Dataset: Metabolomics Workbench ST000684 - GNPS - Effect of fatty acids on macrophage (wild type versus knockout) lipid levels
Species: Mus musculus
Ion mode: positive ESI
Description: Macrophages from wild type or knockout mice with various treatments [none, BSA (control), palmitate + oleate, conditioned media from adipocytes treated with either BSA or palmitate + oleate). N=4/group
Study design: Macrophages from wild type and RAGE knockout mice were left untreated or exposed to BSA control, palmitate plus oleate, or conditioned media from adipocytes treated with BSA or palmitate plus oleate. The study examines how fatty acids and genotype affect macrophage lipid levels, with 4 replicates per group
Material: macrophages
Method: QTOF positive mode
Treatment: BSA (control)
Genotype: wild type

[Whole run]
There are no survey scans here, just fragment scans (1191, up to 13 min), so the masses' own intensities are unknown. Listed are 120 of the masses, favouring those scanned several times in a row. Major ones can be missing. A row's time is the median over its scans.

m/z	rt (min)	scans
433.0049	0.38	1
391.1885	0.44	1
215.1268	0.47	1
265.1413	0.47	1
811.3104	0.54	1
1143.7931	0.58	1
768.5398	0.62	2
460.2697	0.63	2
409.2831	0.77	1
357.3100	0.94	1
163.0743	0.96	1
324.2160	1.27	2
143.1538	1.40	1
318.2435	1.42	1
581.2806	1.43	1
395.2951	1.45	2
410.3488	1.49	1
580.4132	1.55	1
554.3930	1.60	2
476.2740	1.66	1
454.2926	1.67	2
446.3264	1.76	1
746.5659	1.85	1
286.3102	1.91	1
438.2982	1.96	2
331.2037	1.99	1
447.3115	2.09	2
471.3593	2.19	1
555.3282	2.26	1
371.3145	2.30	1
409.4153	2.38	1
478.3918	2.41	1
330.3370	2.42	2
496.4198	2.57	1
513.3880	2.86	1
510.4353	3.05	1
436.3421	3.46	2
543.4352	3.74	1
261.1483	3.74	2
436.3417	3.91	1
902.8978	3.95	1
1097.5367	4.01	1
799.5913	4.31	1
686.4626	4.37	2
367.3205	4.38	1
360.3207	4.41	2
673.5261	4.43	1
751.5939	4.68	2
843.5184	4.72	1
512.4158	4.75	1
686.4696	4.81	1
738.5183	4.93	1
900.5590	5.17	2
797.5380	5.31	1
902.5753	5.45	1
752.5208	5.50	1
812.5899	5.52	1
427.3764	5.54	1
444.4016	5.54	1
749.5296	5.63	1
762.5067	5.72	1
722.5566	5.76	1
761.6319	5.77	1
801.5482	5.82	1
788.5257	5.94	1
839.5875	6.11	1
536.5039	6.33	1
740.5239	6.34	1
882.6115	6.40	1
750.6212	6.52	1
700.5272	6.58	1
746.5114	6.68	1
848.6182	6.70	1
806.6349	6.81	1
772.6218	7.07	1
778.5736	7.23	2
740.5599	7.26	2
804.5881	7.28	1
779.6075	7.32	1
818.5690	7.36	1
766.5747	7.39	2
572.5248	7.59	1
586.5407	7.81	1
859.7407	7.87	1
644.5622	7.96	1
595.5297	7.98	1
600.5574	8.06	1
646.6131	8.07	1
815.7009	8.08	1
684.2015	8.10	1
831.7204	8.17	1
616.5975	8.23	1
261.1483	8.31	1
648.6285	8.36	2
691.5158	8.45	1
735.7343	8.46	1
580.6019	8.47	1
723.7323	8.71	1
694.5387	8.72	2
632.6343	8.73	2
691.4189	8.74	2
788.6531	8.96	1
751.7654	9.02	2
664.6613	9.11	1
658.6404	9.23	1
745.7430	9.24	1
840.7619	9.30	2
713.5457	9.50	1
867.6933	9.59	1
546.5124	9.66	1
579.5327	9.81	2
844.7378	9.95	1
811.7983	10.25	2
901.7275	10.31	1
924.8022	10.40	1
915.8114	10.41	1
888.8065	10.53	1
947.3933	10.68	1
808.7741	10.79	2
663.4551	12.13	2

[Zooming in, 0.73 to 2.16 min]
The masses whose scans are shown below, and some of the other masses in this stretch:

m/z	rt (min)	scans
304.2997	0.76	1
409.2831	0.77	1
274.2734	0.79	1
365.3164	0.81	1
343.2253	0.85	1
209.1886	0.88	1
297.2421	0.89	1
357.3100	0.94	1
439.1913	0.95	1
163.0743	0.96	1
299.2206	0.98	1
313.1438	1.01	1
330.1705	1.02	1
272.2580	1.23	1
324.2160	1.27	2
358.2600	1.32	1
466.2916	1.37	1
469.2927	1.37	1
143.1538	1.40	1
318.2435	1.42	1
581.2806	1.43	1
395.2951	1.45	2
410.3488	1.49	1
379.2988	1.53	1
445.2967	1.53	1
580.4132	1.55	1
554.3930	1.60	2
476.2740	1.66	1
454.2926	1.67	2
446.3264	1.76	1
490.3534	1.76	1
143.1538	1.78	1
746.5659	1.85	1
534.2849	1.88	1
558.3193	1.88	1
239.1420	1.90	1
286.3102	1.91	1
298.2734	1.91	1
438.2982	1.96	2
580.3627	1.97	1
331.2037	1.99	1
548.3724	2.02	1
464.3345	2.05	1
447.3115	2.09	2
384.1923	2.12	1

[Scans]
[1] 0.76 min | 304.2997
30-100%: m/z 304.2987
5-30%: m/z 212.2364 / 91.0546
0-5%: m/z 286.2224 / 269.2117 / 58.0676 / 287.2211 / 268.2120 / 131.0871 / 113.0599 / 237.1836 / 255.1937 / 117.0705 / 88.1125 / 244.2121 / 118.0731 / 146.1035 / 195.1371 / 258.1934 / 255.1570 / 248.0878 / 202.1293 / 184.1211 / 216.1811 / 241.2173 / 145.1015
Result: Composition C21H38N+; not identified further. Likely class: Benzene and substituted derivatives.
Peak assignments:
m/z 304.2987 C21H38N+ (precursor)
m/z 212.2364 C14H30N+ (loss of C7H8)
m/z 117.0705 C9H9+
m/z 91.0546 C7H7+

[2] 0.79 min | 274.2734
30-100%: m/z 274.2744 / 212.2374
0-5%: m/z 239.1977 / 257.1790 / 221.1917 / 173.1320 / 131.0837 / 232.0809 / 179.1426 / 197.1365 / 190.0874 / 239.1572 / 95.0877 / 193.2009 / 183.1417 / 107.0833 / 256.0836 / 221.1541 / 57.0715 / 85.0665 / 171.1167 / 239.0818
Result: Composition C16H36NO2+; not identified further.
Peak assignments:
m/z 274.2744 C16H36NO2+ (precursor)
m/z 212.2374 C14H30N+ (loss of C2H6O2)

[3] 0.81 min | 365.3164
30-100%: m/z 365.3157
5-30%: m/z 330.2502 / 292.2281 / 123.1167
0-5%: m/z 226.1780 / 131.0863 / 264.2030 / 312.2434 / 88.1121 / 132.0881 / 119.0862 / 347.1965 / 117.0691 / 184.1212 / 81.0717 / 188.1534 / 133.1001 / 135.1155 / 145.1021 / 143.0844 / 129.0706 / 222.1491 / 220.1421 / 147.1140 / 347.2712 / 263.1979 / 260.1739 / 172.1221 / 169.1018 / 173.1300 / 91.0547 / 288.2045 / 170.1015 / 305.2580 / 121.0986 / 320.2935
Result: Composition C22H41N2O2+; not identified further. A better scan would help confirm this.

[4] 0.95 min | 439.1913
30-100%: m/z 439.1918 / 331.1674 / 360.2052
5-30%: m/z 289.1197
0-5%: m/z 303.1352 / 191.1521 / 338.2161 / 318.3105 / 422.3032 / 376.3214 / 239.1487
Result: Likely formula C22H26N6O2S ([M+H]+, ion C22H27N6O2S+).
Peak assignments:
m/z 439.1918 C22H27N6O2S+ (precursor)
m/z 360.2052 C21H24N6+•
m/z 331.1674 C19H19N6+ (loss of C3H8O2S)
m/z 303.1352 C17H15N6+ (loss of C5H12O2S)
m/z 289.1197 C16H13N6+ (loss of C6H14O2S)

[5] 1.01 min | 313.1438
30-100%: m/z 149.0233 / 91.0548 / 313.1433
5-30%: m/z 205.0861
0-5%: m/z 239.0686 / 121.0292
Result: Composition C19H21O4+; not identified further. Likely class: Benzene and substituted derivatives.
Peak assignments:
m/z 313.1433 C19H21O4+ (precursor)
m/z 205.0861 C12H13O3+ (loss of C7H8O)
m/z 149.0233 C8H5O3+ (loss of C11H16O)
m/z 91.0548 C7H7+

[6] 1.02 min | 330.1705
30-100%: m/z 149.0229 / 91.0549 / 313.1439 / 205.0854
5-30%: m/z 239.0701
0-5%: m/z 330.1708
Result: Composition C19H24NO4+; not identified further.
Peak assignments:
m/z 330.1708 C19H24NO4+ (precursor)
m/z 313.1439 C19H21O4+ (loss of NH3)
m/z 205.0854 C12H13O3+ (loss of C7H11NO)
m/z 149.0229 C8H5O3+ (loss of C11H19NO)
m/z 91.0549 C7H7+

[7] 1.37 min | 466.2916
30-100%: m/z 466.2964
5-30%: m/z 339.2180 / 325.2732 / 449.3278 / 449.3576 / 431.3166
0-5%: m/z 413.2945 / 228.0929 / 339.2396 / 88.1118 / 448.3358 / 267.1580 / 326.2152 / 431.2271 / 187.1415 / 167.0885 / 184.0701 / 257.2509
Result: Level 3: LPE 17:1 | C22H44NO7P | [M+H]+.
Peak assignments:
m/z 466.2964 C22H45NO7P+ (precursor)
m/z 325.2732 C20H37O3+ (loss of C2H8NO4P)
m/z 88.1118 C5H14N+

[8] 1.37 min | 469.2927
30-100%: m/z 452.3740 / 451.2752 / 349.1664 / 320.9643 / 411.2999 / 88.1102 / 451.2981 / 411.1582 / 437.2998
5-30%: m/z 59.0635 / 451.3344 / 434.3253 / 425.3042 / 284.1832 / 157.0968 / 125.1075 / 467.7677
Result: Losses from the precursor: CO2 to 425.3042. Low-mass fragments fit 125.1075 C7H13N2+.

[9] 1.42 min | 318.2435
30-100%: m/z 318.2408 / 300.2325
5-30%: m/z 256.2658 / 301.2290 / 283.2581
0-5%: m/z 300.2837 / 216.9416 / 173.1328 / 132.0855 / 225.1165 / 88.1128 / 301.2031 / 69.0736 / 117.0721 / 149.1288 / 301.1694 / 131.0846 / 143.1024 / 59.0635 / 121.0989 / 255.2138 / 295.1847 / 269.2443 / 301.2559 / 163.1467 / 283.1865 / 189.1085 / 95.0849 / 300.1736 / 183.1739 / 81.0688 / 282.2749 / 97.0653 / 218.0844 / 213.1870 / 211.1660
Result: Composition C20H32NO2+; not identified further.
Structure candidates for C20H31NO2 [M+H]+, most likely first:
17beta-Hydroxy-4,17-dimethyl-4-azaandrost-5-en-3-one, CN1C(=O)CCC2(C)C1=CCC1C2CCC2(C)C1CCC2(C)O, p=0.15
other, p=0.85
Peak assignments:
m/z 318.2408 C20H32NO2+ (precursor)
m/z 300.2325 C20H30NO+ (loss of H2O)
m/z 173.1328 C13H17+ (loss of C7H15NO2)
m/z 88.1128 C5H14N+

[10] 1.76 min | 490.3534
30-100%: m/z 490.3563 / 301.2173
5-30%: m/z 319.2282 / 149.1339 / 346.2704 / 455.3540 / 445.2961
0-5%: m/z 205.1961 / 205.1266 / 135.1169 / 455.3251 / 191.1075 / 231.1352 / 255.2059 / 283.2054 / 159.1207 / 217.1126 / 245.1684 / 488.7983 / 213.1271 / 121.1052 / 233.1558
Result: Tentative composition C29H48NO5+.
Peak assignments:
m/z 490.3563 C29H48NO5+ (precursor)
m/z 445.2961 C27H41O5+ (loss of C2H7N)
m/z 319.2282 C20H31O3+ (loss of C9H17NO2)
m/z 301.2173 C20H29O2+ (loss of C9H19NO3)
m/z 205.1961 C15H25+

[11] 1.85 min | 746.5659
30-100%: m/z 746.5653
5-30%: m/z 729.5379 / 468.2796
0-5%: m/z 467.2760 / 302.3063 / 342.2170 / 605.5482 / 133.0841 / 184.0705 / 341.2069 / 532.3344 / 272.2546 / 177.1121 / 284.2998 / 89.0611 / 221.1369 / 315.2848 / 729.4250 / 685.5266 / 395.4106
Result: Formula C41H77N3O7 ([M+Na]+), rings plus double bonds: 5. No structure assigned.
Peak assignments:
m/z 746.5653 C41H77N3NaO7+ (precursor)
m/z 729.5379 C41H74N2NaO7+ (loss of NH3)
m/z 532.3344 C27H47N3NaO6+
m/z 302.3063 C18H40NO2+

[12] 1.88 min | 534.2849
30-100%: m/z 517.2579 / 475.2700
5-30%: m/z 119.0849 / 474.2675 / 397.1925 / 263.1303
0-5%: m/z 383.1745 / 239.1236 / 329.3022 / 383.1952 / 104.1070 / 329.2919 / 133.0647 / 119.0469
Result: Losses from the precursor: NH3 to 517.2579. Low-mass fragments fit 119.0849 C9H11+. Tentative formulas, best first: C24H44N3O8S+ 0.38.

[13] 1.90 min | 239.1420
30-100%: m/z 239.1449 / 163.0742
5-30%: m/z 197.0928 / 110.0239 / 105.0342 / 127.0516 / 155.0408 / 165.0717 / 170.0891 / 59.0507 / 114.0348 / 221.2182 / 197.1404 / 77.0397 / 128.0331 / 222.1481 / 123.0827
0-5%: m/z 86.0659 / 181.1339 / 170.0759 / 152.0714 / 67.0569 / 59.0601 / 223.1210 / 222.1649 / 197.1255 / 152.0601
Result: Low-mass fragments fit 59.0601 C2H7N2+.

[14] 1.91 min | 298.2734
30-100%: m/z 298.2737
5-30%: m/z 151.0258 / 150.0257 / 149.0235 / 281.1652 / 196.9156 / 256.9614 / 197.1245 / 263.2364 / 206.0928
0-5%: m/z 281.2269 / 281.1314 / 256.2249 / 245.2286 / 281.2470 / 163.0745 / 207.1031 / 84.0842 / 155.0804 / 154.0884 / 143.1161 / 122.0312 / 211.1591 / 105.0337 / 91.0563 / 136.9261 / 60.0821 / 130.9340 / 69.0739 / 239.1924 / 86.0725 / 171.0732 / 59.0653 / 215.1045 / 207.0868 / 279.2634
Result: Tentative composition C18H36NO2+. A better scan would help confirm this.

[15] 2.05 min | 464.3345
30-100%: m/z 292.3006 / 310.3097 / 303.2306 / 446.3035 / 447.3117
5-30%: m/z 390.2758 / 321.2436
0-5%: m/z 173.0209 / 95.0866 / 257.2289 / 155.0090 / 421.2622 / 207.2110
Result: Tentative composition C27H46NO5+.
Peak assignments:
m/z 447.3117 C27H43O5+ (loss of NH3)
m/z 446.3035 C27H42O5+•
m/z 390.2758 C24H38O4+•
m/z 321.2436 C20H33O3+ (loss of C7H13NO2)
m/z 310.3097 C20H40NO+ (loss of C7H6O4)
m/z 303.2306 C20H31O2+ (loss of C7H15NO3)
m/z 292.3006 C20H38N+ (loss of C7H8O5)

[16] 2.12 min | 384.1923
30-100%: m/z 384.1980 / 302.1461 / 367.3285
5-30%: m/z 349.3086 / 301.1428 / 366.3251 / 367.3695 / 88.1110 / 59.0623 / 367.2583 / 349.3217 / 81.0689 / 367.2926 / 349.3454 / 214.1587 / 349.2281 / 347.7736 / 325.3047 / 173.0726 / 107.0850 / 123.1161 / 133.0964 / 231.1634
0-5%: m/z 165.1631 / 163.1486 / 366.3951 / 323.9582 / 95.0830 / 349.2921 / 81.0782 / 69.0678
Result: Tentative composition C21H26N3O4+.

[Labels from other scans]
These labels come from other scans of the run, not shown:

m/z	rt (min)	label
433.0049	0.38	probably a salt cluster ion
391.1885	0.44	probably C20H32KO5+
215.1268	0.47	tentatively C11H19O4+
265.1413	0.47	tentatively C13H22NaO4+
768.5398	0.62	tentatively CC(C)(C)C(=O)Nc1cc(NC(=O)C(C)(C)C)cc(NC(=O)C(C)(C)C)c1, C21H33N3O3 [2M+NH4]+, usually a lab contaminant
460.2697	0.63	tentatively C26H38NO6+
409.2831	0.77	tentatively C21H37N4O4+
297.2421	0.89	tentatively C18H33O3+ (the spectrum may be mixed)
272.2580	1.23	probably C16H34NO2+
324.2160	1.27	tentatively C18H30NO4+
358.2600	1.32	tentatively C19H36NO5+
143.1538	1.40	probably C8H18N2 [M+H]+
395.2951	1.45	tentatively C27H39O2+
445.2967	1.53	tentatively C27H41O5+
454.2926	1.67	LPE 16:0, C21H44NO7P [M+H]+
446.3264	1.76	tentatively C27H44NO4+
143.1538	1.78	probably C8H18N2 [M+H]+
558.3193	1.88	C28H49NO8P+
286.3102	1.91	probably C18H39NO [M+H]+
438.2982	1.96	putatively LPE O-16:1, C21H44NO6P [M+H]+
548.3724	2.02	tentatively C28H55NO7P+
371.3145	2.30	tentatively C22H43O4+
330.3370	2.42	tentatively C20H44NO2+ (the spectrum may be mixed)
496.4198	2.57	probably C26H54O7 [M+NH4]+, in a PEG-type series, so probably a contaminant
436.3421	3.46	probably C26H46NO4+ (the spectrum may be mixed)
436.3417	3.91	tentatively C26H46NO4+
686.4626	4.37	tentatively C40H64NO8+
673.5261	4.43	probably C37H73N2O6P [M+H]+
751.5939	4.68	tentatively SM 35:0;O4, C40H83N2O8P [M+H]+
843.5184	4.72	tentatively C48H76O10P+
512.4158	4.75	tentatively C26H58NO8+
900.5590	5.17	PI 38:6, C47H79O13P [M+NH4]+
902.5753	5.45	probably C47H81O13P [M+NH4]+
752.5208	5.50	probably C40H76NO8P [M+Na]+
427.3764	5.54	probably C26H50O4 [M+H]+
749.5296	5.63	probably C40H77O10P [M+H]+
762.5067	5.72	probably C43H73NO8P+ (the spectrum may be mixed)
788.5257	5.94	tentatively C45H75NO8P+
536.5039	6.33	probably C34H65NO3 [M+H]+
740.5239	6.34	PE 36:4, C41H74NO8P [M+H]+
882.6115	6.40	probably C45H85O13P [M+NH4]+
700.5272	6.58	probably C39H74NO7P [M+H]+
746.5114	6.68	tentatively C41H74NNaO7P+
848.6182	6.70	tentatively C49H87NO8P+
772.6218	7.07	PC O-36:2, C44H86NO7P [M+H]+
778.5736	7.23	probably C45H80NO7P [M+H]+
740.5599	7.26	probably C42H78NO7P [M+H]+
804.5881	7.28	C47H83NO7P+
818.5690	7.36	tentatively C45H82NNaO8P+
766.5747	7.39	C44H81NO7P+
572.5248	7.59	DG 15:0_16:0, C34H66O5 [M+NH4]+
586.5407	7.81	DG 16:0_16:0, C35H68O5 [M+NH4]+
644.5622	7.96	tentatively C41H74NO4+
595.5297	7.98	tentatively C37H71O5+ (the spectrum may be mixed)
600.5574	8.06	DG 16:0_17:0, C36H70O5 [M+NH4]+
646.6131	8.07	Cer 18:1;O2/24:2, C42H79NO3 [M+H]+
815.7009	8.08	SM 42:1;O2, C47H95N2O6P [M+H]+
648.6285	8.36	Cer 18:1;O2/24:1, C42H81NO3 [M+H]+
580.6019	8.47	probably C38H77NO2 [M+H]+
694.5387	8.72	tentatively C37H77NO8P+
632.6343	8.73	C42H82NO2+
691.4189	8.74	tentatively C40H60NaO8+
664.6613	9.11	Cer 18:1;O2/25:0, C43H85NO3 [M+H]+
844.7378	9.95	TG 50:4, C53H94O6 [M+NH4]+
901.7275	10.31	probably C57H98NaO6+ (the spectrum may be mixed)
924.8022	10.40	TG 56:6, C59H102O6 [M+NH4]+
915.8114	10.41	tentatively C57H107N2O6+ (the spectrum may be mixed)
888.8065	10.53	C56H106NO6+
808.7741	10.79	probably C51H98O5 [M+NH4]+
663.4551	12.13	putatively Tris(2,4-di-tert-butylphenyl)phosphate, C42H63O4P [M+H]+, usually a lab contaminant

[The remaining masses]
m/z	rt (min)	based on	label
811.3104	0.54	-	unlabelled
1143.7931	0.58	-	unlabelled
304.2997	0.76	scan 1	C21H38N+
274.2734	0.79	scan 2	C16H36NO2+
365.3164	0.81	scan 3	probably C22H41N2O2+
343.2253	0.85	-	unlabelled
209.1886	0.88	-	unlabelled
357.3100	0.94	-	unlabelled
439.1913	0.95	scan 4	probably C22H26N6O2S [M+H]+
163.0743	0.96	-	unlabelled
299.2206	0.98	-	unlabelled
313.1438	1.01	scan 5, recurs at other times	C19H21O4+ (perhaps background, or a peak's tail)
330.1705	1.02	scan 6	C19H24NO4+
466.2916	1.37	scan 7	LPE 17:1, C22H44NO7P [M+H]+
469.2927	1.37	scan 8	unlabelled
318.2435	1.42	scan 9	C20H32NO2+
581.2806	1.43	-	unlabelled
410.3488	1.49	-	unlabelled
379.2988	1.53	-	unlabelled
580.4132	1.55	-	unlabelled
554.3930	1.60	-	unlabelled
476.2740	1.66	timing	probably [M+Na]+ of the molecule that gives 454.2926 (LPE 16:0)
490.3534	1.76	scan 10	tentatively C29H48NO5+
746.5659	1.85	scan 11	probably C41H77N3O7 [M+Na]+
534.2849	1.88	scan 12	unlabelled
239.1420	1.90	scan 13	unlabelled
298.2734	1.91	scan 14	tentatively C18H36NO2+
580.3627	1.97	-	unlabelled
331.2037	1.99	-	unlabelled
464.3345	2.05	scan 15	tentatively C27H46NO5+
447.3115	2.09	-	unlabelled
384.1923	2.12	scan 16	tentatively C21H26N3O4+
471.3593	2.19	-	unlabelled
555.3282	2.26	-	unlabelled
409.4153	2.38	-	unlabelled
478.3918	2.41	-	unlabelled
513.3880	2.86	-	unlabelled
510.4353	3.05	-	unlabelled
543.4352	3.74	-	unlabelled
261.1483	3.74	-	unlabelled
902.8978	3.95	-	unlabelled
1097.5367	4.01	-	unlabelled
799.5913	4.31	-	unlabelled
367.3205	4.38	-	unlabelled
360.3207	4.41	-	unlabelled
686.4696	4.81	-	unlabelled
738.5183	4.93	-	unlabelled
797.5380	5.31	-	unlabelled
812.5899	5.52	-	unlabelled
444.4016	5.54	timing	probably [M+NH4]+ of the molecule that gives 427.3764 (C26H50O4)
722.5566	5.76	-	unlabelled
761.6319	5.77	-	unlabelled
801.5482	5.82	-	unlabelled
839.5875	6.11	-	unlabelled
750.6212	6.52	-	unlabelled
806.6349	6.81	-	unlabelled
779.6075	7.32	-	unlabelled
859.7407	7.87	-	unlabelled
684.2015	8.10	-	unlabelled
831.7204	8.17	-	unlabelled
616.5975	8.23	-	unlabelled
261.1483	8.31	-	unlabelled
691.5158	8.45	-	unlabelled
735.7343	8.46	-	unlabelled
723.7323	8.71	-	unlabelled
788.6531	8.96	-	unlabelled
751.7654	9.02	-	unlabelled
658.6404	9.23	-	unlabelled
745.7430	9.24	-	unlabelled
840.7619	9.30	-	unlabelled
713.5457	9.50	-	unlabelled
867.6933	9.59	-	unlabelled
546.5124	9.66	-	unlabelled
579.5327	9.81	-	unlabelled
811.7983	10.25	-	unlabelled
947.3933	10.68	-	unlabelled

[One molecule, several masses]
- At 1.67 min, 2 masses probably come from one molecule, LPE 16:0 (C21H44NO7P): 454.2926 [M+H]+ and 476.2740 [M+Na]+.
- At 5.54 min, 2 masses probably come from one molecule, C26H50O4: 427.3764 [M+H]+ and 444.4016 [M+NH4]+.